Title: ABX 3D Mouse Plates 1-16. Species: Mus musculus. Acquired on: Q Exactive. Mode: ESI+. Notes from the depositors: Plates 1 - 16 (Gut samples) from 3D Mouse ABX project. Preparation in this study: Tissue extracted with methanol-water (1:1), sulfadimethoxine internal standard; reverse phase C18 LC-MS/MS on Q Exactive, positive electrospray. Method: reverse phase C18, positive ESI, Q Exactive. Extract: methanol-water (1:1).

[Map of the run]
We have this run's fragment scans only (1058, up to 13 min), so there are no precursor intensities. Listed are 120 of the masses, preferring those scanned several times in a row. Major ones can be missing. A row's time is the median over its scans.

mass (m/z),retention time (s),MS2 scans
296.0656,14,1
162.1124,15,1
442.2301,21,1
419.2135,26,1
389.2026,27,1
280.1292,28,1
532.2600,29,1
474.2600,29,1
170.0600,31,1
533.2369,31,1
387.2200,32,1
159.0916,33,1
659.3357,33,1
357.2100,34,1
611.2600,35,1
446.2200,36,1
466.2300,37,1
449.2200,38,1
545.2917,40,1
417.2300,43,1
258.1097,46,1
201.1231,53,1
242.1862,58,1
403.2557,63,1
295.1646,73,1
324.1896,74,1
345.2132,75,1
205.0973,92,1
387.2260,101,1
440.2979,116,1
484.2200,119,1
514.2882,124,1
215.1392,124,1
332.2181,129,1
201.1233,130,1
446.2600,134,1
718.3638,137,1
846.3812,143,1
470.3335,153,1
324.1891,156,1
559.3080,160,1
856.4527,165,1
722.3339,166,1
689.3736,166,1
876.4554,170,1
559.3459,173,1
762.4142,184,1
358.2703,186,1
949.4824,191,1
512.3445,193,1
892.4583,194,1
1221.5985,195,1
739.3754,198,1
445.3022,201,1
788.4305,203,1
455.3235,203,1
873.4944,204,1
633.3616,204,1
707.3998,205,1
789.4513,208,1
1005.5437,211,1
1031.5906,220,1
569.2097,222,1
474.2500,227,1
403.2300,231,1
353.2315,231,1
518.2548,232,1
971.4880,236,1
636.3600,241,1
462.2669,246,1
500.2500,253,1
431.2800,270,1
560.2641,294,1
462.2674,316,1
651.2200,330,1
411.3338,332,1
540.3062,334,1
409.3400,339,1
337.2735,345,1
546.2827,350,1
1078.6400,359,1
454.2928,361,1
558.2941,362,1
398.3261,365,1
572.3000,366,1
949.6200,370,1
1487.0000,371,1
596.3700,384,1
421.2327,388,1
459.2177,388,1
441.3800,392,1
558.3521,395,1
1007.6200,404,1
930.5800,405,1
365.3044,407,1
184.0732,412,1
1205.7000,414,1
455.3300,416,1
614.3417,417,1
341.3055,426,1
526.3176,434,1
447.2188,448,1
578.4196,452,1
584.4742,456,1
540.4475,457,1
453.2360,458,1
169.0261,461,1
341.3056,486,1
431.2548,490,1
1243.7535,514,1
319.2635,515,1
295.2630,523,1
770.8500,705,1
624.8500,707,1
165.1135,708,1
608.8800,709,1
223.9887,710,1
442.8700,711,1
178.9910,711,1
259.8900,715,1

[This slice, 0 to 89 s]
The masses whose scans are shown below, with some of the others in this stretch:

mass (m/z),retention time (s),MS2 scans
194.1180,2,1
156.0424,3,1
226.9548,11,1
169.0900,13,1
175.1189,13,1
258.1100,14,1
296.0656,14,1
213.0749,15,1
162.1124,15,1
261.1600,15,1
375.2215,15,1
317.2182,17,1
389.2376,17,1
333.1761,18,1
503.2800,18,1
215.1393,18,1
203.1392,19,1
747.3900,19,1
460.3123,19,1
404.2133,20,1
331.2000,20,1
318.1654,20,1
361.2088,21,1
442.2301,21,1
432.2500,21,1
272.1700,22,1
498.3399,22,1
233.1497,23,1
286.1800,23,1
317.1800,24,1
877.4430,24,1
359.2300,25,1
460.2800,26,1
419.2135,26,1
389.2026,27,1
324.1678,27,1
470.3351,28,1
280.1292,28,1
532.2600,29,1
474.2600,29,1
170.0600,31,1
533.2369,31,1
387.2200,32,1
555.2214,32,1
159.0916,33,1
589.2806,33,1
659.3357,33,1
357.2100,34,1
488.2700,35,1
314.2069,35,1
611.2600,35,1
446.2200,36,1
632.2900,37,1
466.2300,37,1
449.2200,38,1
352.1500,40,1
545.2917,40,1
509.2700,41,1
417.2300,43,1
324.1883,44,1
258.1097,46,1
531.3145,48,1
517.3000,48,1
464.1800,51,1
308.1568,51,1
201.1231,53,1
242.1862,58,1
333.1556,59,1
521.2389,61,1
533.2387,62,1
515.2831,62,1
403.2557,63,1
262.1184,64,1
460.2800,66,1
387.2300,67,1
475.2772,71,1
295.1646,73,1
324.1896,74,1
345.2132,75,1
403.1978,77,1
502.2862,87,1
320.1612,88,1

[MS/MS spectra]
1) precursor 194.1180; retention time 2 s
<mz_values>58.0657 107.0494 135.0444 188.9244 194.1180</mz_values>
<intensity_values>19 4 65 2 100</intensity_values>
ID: Tentatively (4-carboxyphenyl)methyl-trimethylazanium, C[N+](C)(C)Cc1ccc(C(=O)O)cc1 (C11H16NO2, [M]+).
Ranked candidates for C11H16NO2 [M]+:
(4-carboxyphenyl)methyl-trimethylazanium, C[N+](C)(C)Cc1ccc(C(=O)O)cc1, p=0.58
(3-carboxyphenyl)methyl-trimethylazanium, C[N+](C)(C)Cc1cccc(C(=O)O)c1, p=0.06
none of these, p=0.36
Peak formulas, by exact mass:
194.1180 = precursor
135.0444 = C8H7O2+ loss of C3H9N
107.0494 = C7H7O+ loss of C4H9NO
58.0657 = C3H8N+

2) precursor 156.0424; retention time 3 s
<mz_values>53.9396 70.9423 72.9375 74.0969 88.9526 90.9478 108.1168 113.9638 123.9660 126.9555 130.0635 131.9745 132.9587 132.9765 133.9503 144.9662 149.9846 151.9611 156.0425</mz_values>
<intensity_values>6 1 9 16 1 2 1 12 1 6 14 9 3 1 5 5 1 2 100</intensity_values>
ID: Reads as inorganic or metal-containing ion. A better scan would help confirm this.

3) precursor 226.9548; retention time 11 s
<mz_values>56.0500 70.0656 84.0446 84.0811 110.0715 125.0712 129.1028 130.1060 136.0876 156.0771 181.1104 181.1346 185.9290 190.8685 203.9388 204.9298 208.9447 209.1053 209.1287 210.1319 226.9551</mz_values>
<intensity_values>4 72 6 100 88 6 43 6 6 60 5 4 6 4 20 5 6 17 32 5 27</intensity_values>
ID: Reads as inorganic or metal-containing ion. A better scan would help confirm this.

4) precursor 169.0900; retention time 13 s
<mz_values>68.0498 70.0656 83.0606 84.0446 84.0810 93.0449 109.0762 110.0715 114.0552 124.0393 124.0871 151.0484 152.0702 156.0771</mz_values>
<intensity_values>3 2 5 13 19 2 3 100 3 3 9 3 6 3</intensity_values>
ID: No annotation.

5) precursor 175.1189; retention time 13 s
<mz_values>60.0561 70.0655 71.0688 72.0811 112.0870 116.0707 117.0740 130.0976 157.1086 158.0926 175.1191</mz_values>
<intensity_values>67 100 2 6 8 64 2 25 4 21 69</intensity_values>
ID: [M+H]+ of Arginine (C6H14N4O2); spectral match. C(CCNC(=N)N)C(N)C(=O)O Stereochemistry is not determined.
Peak formulas, by exact mass:
175.1191 = precursor
158.0926 = C6H12N3O2+ loss of NH3
157.1086 = C6H13N4O+ loss of H2O
130.0976 = C5H12N3O+ loss of CH3NO
116.0707 = C5H10NO2+ (*CCCC(N)C(=O)O)
112.0870 = C5H10N3+ loss of CH5NO2
72.0811 = C4H10N+
70.0655 = C4H8N+

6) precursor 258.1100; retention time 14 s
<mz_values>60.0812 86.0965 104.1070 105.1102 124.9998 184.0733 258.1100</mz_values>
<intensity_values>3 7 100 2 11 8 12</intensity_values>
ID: [M+H]+, C8H20NO6P, C[N+](C)(C)CCOP(=O)([O-])OCC(O)CO, Glycero-3-phosphocholine [level 2].
Peak formulas, by exact mass:
258.1100 = precursor
184.0733 = C5H15NO4P+ loss of C3H6O2
124.9998 = C2H6O4P+
104.1070 = C5H14NO+
86.0965 = C5H12N+
60.0812 = C3H10N+

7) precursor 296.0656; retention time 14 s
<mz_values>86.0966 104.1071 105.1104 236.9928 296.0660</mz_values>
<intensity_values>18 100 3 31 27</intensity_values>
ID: Comes out with scan 6, and the two masses fit one molecule, C8H20NO6P, as [M+H]+ there and [M+K]+ here. Likely Glycero-3-phosphocholine, C[N+](C)(C)CCOP(=O)([O-])OCC(O)CO (C8H20NO6P, [M+K]+). Likely class: Glycerophospholipids.
Ranked candidates for C8H20NO6P [M+K]+:
Glycero-3-phosphocholine, C[N+](C)(C)CCOP(=O)([O-])OCC(O)CO, p=0.87
none of these, p=0.13
Peak formulas, by exact mass:
296.0660 = precursor
236.9928 = C5H11KO6P+ (*CCOP(=O)([O-])OCC(O)CO)
104.1071 = C5H14NO+ choline
86.0966 = C5H12N+

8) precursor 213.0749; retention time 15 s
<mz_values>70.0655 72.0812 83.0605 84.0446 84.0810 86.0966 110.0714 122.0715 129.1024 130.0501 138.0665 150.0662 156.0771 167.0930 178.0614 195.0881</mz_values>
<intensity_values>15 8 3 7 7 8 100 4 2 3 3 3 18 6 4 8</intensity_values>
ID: Comes out with scan 5, and together they fit one molecule, C6H14N4O2, as [M+H]+ there and [M+K]+ here. [M+K]+ of C6H14N4O2; a weak lead is Arginine, NC(N)=NCCCC(N)C(=O)O or something close to it.
Ranked candidates for C6H14N4O2 [M+K]+:
Arginine, NC(N)=NCCCC(N)C(=O)O, p=0.34
none of these, p=0.66
Peak formulas, by exact mass:
156.0771 = C6H10N3O2+
122.0715 = C6H8N3+
110.0714 = C5H8N3+
86.0966 = C5H12N+
84.0810 = C5H10N+
84.0446 = C4H6NO+
72.0812 = C4H10N+
70.0655 = C4H8N+

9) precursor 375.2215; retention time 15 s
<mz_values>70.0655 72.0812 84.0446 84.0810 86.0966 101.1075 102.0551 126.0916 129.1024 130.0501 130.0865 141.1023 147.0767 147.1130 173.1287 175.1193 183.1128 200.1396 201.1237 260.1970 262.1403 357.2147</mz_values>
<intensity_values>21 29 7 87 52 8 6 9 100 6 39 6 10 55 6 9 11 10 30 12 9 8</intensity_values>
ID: Low-mass fragments fit 173.1287 C8H17N2O2+, 147.1130 C6H15N2O2+, 147.0767 C5H11N2O3+, 141.1023 C7H13N2O+, 130.0865 C6H12NO2+, 130.0501 C5H8NO3+, 126.0916 C7H12NO+, 102.0551 C4H8NO2+, 101.1075 C5H13N2+, 86.0966 C5H12N+, 84.0810 C5H10N+, 84.0446 C4H6NO+, 72.0812 C4H10N+, 70.0655 C4H8N+. Commonly read as 86.0966 (leucine or isoleucine immonium), 84.0810 (lysine or pipecolate immonium), 70.0655 (proline immonium), though other structures fit.

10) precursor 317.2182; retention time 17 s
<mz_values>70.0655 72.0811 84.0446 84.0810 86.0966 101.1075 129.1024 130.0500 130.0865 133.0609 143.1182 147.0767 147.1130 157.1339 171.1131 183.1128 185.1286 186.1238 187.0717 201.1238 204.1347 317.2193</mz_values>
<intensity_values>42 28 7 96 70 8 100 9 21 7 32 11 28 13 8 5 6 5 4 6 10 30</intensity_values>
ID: Likely formula C14H28N4O4 ([M+H]+, ion C14H29N4O4+).
Ranked candidates for C14H28N4O4 [M+H]+:
leucylglycyllysine, CC(C)CC(N)C(=O)NCC(=O)NC(CCCCN)C(=O)O, p=0.09
isoleucylglycyllysine, CCC(C)C(N)C(=O)NCC(=O)NC(CCCCN)C(=O)O, p=0.07
glycylisoleucyllysine, CCC(C)C(NC(=O)CN)C(=O)NC(CCCCN)C(=O)O, p=0.04
none of these, p=0.80
Peak formulas, by exact mass:
317.2193 = precursor
204.1347 = C8H18N3O3+
201.1238 = C9H17N2O3+
187.0717 = C7H11N2O4+
186.1238 = C8H16N3O2+
185.1286 = C9H17N2O2+
183.1128 = C9H15N2O2+
171.1131 = C8H15N2O2+
157.1339 = C8H17N2O+
147.1130 = C6H15N2O2+
147.0767 = C5H11N2O3+
143.1182 = C7H15N2O+
133.0609 = C4H9N2O3+
130.0865 = C6H12NO2+
130.0500 = C5H8NO3+
101.1075 = C5H13N2+
86.0966 = C5H12N+
84.0810 = C5H10N+
84.0446 = C4H6NO+
72.0811 = C4H10N+
70.0655 = C4H8N+

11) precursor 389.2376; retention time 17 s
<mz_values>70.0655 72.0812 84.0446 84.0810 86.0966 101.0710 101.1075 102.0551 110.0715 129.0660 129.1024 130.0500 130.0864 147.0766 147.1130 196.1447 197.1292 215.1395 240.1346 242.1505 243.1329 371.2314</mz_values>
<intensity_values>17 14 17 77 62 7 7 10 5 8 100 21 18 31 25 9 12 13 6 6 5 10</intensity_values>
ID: [M+H]+ of C17H32N4O6; a weak lead is glutamylleucyllysine, CC(C)CC(NC(=O)C(N)CCC(=O)O)C(=O)NC(CCCCN)C(=O)O or something close to it.
Ranked candidates for C17H32N4O6 [M+H]+:
glutamylleucyllysine, CC(C)CC(NC(=O)C(N)CCC(=O)O)C(=O)NC(CCCCN)C(=O)O, p=0.21
leucylglutamyllysine, CC(C)CC(N)C(=O)NC(CCC(=O)O)C(=O)NC(CCCCN)C(=O)O, p=0.09
glutamylisoleucyllysine, CCC(C)C(NC(=O)C(N)CCC(=O)O)C(=O)NC(CCCCN)C(=O)O, p=0.06
IEK, CCC(C)C(N)C(=O)NC(CCC(=O)O)C(=O)NC(CCCCN)C(=O)O, p=0.04
none of these, p=0.60
Peak formulas, by exact mass:
242.1505 = C11H20N3O3+
240.1346 = C11H18N3O3+
215.1395 = C10H19N2O3+
197.1292 = C10H17N2O2+
196.1447 = C10H18N3O+
147.1130 = C6H15N2O2+
147.0766 = C5H11N2O3+
130.0864 = C6H12NO2+
130.0500 = C5H8NO3+
129.0660 = C5H9N2O2+
110.0715 = C5H8N3+
102.0551 = C4H8NO2+
101.1075 = C5H13N2+
101.0710 = C4H9N2O+
86.0966 = C5H12N+
84.0810 = C5H10N+
84.0446 = C4H6NO+
72.0812 = C4H10N+
70.0655 = C4H8N+

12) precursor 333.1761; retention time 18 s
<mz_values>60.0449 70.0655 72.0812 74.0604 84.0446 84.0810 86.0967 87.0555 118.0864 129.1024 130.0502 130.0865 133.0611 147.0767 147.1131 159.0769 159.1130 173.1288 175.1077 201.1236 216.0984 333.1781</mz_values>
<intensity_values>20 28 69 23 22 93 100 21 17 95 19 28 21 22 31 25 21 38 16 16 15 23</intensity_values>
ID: Best ion formula, uncertain: C13H25N4O6+.
Peak formulas, by exact mass:
333.1781 = precursor
216.0984 = C8H14N3O4+
201.1236 = C9H17N2O3+
175.1077 = C7H15N2O3+
173.1288 = C8H17N2O2+
159.1130 = C7H15N2O2+
159.0769 = C6H11N2O3+
147.1131 = C6H15N2O2+
147.0767 = C5H11N2O3+
133.0611 = C4H9N2O3+
130.0865 = C6H12NO2+
130.0502 = C5H8NO3+
118.0864 = C5H12NO2+
87.0555 = C3H7N2O+
86.0967 = C5H12N+
84.0810 = C5H10N+
84.0446 = C4H6NO+
74.0604 = C3H8NO+
72.0812 = C4H10N+
70.0655 = C4H8N+
60.0449 = C2H6NO+

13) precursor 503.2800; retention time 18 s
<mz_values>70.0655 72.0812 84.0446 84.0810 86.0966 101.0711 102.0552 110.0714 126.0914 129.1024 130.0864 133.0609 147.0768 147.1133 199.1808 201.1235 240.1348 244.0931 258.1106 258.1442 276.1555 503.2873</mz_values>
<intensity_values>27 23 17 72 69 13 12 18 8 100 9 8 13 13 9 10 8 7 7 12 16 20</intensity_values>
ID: Low-mass fragments fit 147.1133 C6H15N2O2+, 147.0768 C5H11N2O3+, 130.0864 C6H12NO2+, 126.0914 C7H12NO+, 110.0714 C5H8N3+, 102.0552 C4H8NO2+, 101.0711 C4H9N2O+, 86.0966 C5H12N+, 84.0810 C5H10N+, 84.0446 C4H6NO+, 72.0812 C4H10N+, 70.0655 C4H8N+. Commonly read as 110.0714 (histidine immonium), 86.0966 (leucine or isoleucine immonium), 84.0810 (lysine or pipecolate immonium), though other structures fit. Candidate ion formulas, none certain: C25H39N6O3S+ 0.33.

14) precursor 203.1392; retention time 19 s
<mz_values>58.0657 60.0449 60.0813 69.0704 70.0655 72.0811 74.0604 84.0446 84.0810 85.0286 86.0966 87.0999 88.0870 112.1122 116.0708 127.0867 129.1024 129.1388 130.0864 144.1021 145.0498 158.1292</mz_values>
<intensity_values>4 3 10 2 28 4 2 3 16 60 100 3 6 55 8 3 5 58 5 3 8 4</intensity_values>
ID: Likely formula C9H18N2O3 ([M+H]+, ion C9H19N2O3+).
Peak formulas, by exact mass:
130.0864 = C6H12NO2+ loss of C3H7NO
129.1388 = C7H17N2+ loss of C2H2O3
116.0708 = C5H10NO2+ loss of C4H9NO
112.1122 = C7H14N+ loss of C2H5NO3
86.0966 = C5H12N+
85.0286 = C4H5O2+
84.0810 = C5H10N+
72.0811 = C4H10N+
70.0655 = C4H8N+
60.0813 = C3H10N+
58.0657 = C3H8N+

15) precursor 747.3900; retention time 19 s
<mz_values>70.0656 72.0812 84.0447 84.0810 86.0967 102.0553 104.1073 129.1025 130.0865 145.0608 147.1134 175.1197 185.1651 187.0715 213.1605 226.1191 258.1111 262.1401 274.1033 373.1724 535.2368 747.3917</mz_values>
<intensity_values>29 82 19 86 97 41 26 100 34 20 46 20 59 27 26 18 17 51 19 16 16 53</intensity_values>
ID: [M+H]+ of C31H54N8O13; a weak lead is CC(C)CC(NC(=O)C(N)C(C)C)C(=O)NC(CO)C(=O)NCC(=O)NC(CCC(=O)O)C(=O)NC(CC(=O)O)C(=O)NC(CCCCN)C(=O)O or something close to it.
Ranked candidates for C31H54N8O13 [M+H]+:
CC(C)CC(NC(=O)C(N)C(C)C)C(=O)NC(CO)C(=O)NCC(=O)NC(CCC(=O)O)C(=O)NC(CC(=O)O)C(=O)NC(CCCCN)C(=O)O, p=0.33
none of these, p=0.67
Peak formulas, by exact mass:
747.3917 = precursor
535.2368 = C20H35N6O11+
274.1033 = C10H16N3O6+
262.1401 = C10H20N3O5+
258.1111 = C11H12N7O+
226.1191 = C10H16N3O3+
213.1605 = C11H21N2O2+
187.0715 = C7H11N2O4+
185.1651 = C10H21N2O+
175.1197 = C6H15N4O2+
147.1134 = C6H15N2O2+
145.0608 = C5H9N2O3+
130.0865 = C6H12NO2+
104.1073 = C5H14NO+
102.0553 = C4H8NO2+
86.0967 = C5H12N+
84.0810 = C5H10N+
84.0447 = C4H6NO+
72.0812 = C4H10N+
70.0656 = C4H8N+

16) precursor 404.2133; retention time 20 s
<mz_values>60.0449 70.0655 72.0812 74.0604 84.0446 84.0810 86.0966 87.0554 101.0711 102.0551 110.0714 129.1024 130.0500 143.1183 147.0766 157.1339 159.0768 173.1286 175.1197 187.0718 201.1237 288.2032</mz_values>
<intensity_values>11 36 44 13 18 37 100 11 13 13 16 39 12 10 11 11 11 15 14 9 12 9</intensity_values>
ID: Best ion formula, uncertain: C16H30N5O7+. A better scan would help confirm this.
Ranked candidates for C16H29N5O7 [M+H]+:
CC(NC(=O)C(N)C(C)C)C(=O)NC(CCC(N)=O)C(=O)NC(CO)C(=O)O, p=0.09
CC(NC(=O)C(N)CCC(N)=O)C(=O)NC(C(=O)NC(CO)C(=O)O)C(C)C (in silico), p=0.04
none of these, p=0.87
Peak formulas, by exact mass:
288.2032 = C12H26N5O3+
201.1237 = C9H17N2O3+
187.0718 = C7H11N2O4+
175.1197 = C6H15N4O2+
173.1286 = C8H17N2O2+
159.0768 = C6H11N2O3+
157.1339 = C8H17N2O+
147.0766 = C5H11N2O3+
143.1183 = C7H15N2O+
130.0500 = C5H8NO3+
110.0714 = C5H8N3+
102.0551 = C4H8NO2+
101.0711 = C4H9N2O+
87.0554 = C3H7N2O+
86.0966 = C5H12N+
84.0810 = C5H10N+
84.0446 = C4H6NO+
74.0604 = C3H8NO+
72.0812 = C4H10N+
70.0655 = C4H8N+
60.0449 = C2H6NO+

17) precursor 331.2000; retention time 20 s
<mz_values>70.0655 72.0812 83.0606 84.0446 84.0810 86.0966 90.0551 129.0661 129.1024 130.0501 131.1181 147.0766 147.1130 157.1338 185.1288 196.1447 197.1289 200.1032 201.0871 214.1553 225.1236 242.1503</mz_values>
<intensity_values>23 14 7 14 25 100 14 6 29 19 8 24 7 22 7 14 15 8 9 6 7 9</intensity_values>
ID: Low-mass fragments fit 157.1338 C8H17N2O+, 147.1130 C6H15N2O2+, 147.0766 C5H11N2O3+, 131.1181 C6H15N2O+, 130.0501 C5H8NO3+, 129.0661 C5H9N2O2+, 90.0551 C3H8NO2+, 86.0966 C5H12N+, 84.0810 C5H10N+, 84.0446 C4H6NO+, 83.0606 C4H7N2+, 72.0812 C4H10N+, 70.0655 C4H8N+. Commonly read as 86.0966 (leucine or isoleucine immonium), 84.0810 (lysine or pipecolate immonium), 70.0655 (proline immonium), though other structures fit.

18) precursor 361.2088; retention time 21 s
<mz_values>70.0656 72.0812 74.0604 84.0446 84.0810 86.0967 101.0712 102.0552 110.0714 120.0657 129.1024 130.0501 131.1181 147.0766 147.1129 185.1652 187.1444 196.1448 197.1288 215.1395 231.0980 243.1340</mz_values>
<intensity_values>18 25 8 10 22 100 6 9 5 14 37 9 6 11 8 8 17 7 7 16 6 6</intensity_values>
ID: [M+H]+ of C15H28N4O6; a weak lead is Leu-Gln-Thr, CC(C)CC(N)C(=O)NC(CCC(N)=O)C(=O)NC(C(=O)O)C(C)O or something close to it.
Ranked candidates for C15H28N4O6 [M+H]+:
Leu-Gln-Thr, CC(C)CC(N)C(=O)NC(CCC(N)=O)C(=O)NC(C(=O)O)C(C)O, p=0.33
Leu-Thr-Gln, CC(C)CC(N)C(=O)NC(C(=O)NC(CCC(N)=O)C(=O)O)C(C)O, p=0.05
Ile-Gln-Thr, CCC(C)C(N)C(=O)NC(CCC(N)=O)C(=O)NC(C(=O)O)C(C)O, p=0.05
none of these, p=0.57
Peak formulas, by exact mass:
243.1340 = C11H19N2O4+
231.0980 = C9H15N2O5+
215.1395 = C10H19N2O3+
197.1288 = C10H17N2O2+
196.1448 = C10H18N3O+
187.1444 = C9H19N2O2+
185.1652 = C10H21N2O+
147.1129 = C6H15N2O2+
147.0766 = C5H11N2O3+
131.1181 = C6H15N2O+
130.0501 = C5H8NO3+
120.0657 = C4H10NO3+
110.0714 = C5H8N3+
102.0552 = C4H8NO2+
101.0712 = C4H9N2O+
86.0967 = C5H12N+
84.0810 = C5H10N+
84.0446 = C4H6NO+
74.0604 = C3H8NO+
72.0812 = C4H10N+
70.0656 = C4H8N+

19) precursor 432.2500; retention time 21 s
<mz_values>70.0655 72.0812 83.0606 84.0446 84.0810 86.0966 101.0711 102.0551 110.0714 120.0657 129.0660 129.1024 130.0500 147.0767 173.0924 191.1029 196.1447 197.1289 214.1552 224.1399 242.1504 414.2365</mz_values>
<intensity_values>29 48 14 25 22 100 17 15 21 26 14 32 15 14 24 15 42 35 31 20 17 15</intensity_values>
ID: Candidate ion formulas, none certain: C23H34N3O5+ 0.57. If right, neutral C23H33N3O5, [M+H]+. Under C23H34N3O5+: assigned ions: 242.1504 C11H20N3O3+, 224.1399 C11H18N3O2+, 214.1552 C10H20N3O2+, 197.1289 C10H17N2O2+, 196.1447 C10H18N3O+, 191.1029 C7H15N2O4+, 173.0924 C7H13N2O3+, 147.0767 C5H11N2O3+, 130.0500 C5H8NO3+, 129.0660 C5H9N2O2+, 120.0657 C4H10NO3+, 110.0714 C5H8N3+, 102.0551 C4H8NO2+, 101.0711 C4H9N2O+, 86.0966 C5H12N+, 84.0810 C5H10N+, 84.0446 C4H6NO+, 83.0606 C4H7N2+, 72.0812 C4H10N+, 70.0655 C4H8N+.

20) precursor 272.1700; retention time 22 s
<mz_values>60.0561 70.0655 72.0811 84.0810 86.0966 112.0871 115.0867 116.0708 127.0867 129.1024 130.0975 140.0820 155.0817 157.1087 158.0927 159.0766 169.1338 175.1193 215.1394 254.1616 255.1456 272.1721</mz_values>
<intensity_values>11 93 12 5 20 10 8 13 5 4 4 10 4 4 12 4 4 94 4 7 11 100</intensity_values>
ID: Low-mass fragments fit 140.0820 C6H10N3O+, 116.0708 C5H10NO2+, 115.0867 C5H11N2O+, 112.0871 C5H10N3+, 86.0966 C5H12N+, 84.0810 C5H10N+, 72.0811 C4H10N+, 70.0655 C4H8N+. Commonly read as 86.0966 (leucine or isoleucine immonium), 70.0655 (proline immonium), though other structures fit.

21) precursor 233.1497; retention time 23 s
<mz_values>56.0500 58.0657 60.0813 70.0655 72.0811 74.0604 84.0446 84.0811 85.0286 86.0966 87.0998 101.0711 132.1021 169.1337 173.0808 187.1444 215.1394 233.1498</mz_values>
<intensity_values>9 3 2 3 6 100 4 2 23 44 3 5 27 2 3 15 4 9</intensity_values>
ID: Likely formula C10H20N2O4 ([M+H]+, ion C10H21N2O4+).
Peak formulas, by exact mass:
233.1498 = precursor
187.1444 = C9H19N2O2+ loss of CH2O2
132.1021 = C6H14NO2+
101.0711 = C4H9N2O+
86.0966 = C5H12N+
85.0286 = C4H5O2+
84.0446 = C4H6NO+
74.0604 = C3H8NO+
72.0811 = C4H10N+
56.0500 = C3H6N+

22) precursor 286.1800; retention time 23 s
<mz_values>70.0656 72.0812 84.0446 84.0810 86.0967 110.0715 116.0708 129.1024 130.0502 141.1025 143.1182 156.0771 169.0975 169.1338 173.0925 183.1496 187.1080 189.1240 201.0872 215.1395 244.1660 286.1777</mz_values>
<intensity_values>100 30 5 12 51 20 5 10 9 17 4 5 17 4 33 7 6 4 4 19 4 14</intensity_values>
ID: Best ion formula, uncertain: C18H24NO2+. The call may need more than this one scan.
Peak formulas, by exact mass:
286.1777 = precursor
116.0708 = C5H10NO2+
86.0967 = C5H12N+
84.0810 = C5H10N+
84.0446 = C4H6NO+
72.0812 = C4H10N+
70.0656 = C4H8N+

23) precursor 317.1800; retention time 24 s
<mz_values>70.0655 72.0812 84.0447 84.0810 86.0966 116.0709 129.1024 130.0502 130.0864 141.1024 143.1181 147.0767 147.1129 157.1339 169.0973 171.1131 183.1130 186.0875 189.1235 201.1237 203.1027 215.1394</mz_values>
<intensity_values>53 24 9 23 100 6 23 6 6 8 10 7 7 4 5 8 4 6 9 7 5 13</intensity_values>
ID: Low-mass fragments fit 147.1129 C6H15N2O2+, 147.0767 C5H11N2O3+, 143.1181 C7H15N2O+, 130.0864 C6H12NO2+, 116.0709 C5H10NO2+, 86.0966 C5H12N+, 84.0810 C5H10N+, 84.0447 C4H6NO+, 72.0812 C4H10N+, 70.0655 C4H8N+. Commonly read as 86.0966 (leucine or isoleucine immonium), 84.0810 (lysine or pipecolate immonium), 70.0655 (proline immonium), though other structures fit.

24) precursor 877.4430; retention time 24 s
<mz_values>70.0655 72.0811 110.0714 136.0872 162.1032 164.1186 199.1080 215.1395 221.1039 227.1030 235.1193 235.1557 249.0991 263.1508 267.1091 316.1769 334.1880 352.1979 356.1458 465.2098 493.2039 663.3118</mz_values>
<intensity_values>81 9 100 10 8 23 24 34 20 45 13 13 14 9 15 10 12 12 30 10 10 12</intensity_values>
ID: Low-mass fragments fit 164.1186 C9H14N3+, 136.0872 C7H10N3+, 110.0714 C5H8N3+, 72.0811 C4H10N+, 70.0655 C4H8N+. Commonly read as 110.0714 (histidine immonium), 70.0655 (proline immonium), though other structures fit.

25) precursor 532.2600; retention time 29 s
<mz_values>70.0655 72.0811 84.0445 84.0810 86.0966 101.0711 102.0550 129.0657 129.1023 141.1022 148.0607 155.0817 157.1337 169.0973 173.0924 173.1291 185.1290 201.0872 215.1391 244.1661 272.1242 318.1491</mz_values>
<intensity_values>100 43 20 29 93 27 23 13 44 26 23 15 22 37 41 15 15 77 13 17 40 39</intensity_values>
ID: Likely formula C22H37N5O10 ([M+H]+, ion C22H38N5O10+).
Peak formulas, by exact mass:
272.1242 = C11H18N3O5+
244.1661 = C11H22N3O3+
215.1391 = C10H19N2O3+
201.0872 = C8H13N2O4+
185.1290 = C9H17N2O2+
173.1291 = C8H17N2O2+
173.0924 = C7H13N2O3+
169.0973 = C8H13N2O2+
157.1337 = C8H17N2O+
155.0817 = C7H11N2O2+
148.0607 = C5H10NO4+
141.1022 = C7H13N2O+
129.0657 = C5H9N2O2+
102.0550 = C4H8NO2+
101.0711 = C4H9N2O+
86.0966 = C5H12N+
84.0810 = C5H10N+
84.0445 = C4H6NO+
72.0811 = C4H10N+
70.0655 = C4H8N+

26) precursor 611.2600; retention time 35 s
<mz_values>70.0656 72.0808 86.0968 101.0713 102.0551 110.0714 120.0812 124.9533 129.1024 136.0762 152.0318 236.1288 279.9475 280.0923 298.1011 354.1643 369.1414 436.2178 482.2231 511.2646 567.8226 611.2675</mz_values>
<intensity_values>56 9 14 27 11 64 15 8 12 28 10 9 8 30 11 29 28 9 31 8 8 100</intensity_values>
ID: Low-mass fragments fit 136.0762 C8H10NO+, 120.0812 C8H10N+, 110.0714 C5H8N3+, 102.0551 C4H8NO2+, 101.0713 C4H9N2O+, 86.0968 C5H12N+, 72.0808 C4H10N+, 70.0656 C4H8N+. Commonly read as 136.0762 (tyrosine immonium), 120.0812 (phenylalanine immonium), 110.0714 (histidine immonium), though other structures fit.

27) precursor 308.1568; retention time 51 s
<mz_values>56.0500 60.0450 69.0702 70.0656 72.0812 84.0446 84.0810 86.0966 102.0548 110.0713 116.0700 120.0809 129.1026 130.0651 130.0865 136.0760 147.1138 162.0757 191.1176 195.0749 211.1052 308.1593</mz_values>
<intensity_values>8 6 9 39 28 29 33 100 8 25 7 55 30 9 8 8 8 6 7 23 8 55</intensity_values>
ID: Likely formula C13H23N3O4 ([M+Na]+, ion C13H23N3NaO4+).
Peak formulas, by exact mass:
308.1593 = precursor
211.1052 = C8H16N2NaO3+ loss of C5H7NO
195.0749 = C7H12N2NaO3+
191.1176 = C11H15N2O+
162.0757 = C6H12NO4+
136.0760 = C8H10NO+
130.0865 = C6H12NO2+
130.0651 = C9H8N+
120.0809 = C8H10N+
116.0700 = C5H10NO2+
110.0713 = C5H8N3+
102.0548 = C4H8NO2+
86.0966 = C5H12N+
84.0810 = C5H10N+
84.0446 = C4H6NO+
72.0812 = C4H10N+
70.0656 = C4H8N+
69.0702 = C5H9+
60.0450 = C2H6NO+
56.0500 = C3H6N+

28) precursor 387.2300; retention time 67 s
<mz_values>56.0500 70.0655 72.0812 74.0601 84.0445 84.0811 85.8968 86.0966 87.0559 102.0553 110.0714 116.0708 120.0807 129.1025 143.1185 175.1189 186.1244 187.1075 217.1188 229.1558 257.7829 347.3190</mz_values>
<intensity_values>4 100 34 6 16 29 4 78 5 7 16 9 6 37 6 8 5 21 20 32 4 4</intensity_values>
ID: Low-mass fragments fit 143.1185 C7H15N2O+, 120.0807 C8H10N+, 116.0708 C5H10NO2+, 110.0714 C5H8N3+, 102.0553 C4H8NO2+, 86.0966 C5H12N+, 84.0811 C5H10N+, 84.0445 C4H6NO+, 74.0601 C3H8NO+, 72.0812 C4H10N+, 70.0655 C4H8N+. Commonly read as 110.0714 (histidine immonium), 86.0966 (leucine or isoleucine immonium), 84.0811 (lysine or pipecolate immonium), though other structures fit.

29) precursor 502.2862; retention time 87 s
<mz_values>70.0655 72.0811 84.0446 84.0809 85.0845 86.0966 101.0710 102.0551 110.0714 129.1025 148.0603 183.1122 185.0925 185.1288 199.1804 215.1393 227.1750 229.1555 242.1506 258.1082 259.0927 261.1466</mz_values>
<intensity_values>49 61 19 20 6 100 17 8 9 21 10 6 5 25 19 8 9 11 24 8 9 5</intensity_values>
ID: Best ion formula, uncertain: C22H40N5O8+. This ion alone may not settle the call.
Peak formulas, by exact mass:
259.0927 = C10H15N2O6+
258.1082 = C10H16N3O5+
242.1506 = C11H20N3O3+
229.1555 = C11H21N2O3+
227.1750 = C12H23N2O2+
215.1393 = C10H19N2O3+
199.1804 = C11H23N2O+
185.1288 = C9H17N2O2+
185.0925 = C8H13N2O3+
183.1122 = C9H15N2O2+
148.0603 = C5H10NO4+
110.0714 = C5H8N3+
102.0551 = C4H8NO2+
101.0710 = C4H9N2O+
86.0966 = C5H12N+
84.0809 = C5H10N+
84.0446 = C4H6NO+
72.0811 = C4H10N+
70.0655 = C4H8N+

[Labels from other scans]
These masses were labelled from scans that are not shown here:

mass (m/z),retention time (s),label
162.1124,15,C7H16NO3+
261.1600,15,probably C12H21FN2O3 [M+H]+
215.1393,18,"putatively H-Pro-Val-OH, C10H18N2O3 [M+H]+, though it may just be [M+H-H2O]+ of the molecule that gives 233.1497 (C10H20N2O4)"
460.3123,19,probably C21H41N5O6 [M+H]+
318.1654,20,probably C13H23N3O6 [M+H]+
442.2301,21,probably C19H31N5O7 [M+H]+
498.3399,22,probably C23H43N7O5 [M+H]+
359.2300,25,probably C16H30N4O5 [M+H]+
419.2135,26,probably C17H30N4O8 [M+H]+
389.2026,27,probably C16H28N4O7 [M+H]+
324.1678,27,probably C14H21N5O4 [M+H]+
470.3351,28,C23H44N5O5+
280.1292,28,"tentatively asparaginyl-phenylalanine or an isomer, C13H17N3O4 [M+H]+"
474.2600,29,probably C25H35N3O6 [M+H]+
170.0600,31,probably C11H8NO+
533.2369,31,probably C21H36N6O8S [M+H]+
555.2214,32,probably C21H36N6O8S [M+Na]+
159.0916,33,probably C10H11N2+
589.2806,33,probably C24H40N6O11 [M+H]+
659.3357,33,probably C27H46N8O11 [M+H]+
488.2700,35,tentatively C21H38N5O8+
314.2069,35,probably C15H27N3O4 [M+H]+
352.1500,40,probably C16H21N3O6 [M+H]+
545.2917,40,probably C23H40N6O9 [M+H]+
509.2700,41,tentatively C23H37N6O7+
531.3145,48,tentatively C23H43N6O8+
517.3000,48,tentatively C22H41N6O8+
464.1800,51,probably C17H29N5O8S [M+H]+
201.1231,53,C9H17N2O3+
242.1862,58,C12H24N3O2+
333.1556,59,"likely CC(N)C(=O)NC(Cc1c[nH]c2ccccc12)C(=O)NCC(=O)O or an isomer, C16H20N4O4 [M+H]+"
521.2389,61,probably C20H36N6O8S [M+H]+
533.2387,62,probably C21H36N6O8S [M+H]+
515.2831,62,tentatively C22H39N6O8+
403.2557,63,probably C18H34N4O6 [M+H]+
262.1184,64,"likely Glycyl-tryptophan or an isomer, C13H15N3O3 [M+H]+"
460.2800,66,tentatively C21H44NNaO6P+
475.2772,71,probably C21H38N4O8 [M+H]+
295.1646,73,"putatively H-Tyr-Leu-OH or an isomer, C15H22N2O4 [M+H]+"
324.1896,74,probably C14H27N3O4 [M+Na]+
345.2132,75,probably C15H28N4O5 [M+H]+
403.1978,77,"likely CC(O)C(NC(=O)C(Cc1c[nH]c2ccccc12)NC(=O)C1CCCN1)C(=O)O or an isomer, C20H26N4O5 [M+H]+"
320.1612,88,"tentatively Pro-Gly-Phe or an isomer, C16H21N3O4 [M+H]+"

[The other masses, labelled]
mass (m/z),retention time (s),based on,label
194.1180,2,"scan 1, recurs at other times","tentatively (4-carboxyphenyl)methyl-trimethylazanium, C11H16NO2 [M]+, usually a lab contaminant (perhaps background, or a peak's tail)"
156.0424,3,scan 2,probably an inorganic or metal-containing ion
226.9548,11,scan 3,probably an inorganic or metal-containing ion
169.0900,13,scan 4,unassigned
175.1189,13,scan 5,"putatively Arginine, C6H14N4O2 [M+H]+"
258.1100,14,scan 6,"putatively Glycero-3-phosphocholine, C8H20NO6P [M+H]+"
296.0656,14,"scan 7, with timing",probably [M+K]+ of the molecule that gives 258.1100 (putatively Glycero-3-phosphocholine)
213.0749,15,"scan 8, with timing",probably [M+K]+ of the molecule that gives 175.1189 (putatively Arginine)
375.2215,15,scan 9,unassigned
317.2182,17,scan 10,probably C14H28N4O4 [M+H]+
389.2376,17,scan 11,"tentatively glutamylleucyllysine or an isomer, C17H32N4O6 [M+H]+"
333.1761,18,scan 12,tentatively C13H25N4O6+
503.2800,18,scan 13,unassigned
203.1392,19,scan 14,probably C9H18N2O3 [M+H]+
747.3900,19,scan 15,"tentatively CC(C)CC(NC(=O)C(N)C(C)C)C(=O)NC(CO)C(=O)NCC(=O)NC(CCC(=O)O)C(=O)NC(CC(=O)O)C(=O)NC(CCCCN)C(=O)O or an isomer, C31H54N8O13 [M+H]+"
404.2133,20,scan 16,tentatively C16H30N5O7+
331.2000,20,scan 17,unassigned
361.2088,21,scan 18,"tentatively Leu-Gln-Thr or an isomer, C15H28N4O6 [M+H]+"
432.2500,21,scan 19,unassigned
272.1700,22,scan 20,unassigned
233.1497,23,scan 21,probably C10H20N2O4 [M+H]+
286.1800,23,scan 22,tentatively C18H24NO2+
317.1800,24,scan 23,unassigned
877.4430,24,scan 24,unassigned
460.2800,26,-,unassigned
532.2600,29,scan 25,probably C22H37N5O10 [M+H]+
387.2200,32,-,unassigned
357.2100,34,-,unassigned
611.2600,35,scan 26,unassigned
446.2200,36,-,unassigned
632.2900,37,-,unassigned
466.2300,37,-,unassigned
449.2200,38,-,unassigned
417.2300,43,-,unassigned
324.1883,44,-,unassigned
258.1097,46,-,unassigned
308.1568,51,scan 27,probably C13H23N3O4 [M+Na]+
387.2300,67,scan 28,unassigned
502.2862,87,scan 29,tentatively C22H40N5O8+

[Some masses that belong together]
- At 13 s, 2 masses probably come from one molecule, putatively Arginine (C6H14N4O2): 175.1189 [M+H]+ and 213.0749 [M+K]+.
- At 14 s, 2 masses probably come from one molecule, putatively Glycero-3-phosphocholine (C8H20NO6P): 258.1100 [M+H]+ and 296.0656 [M+K]+.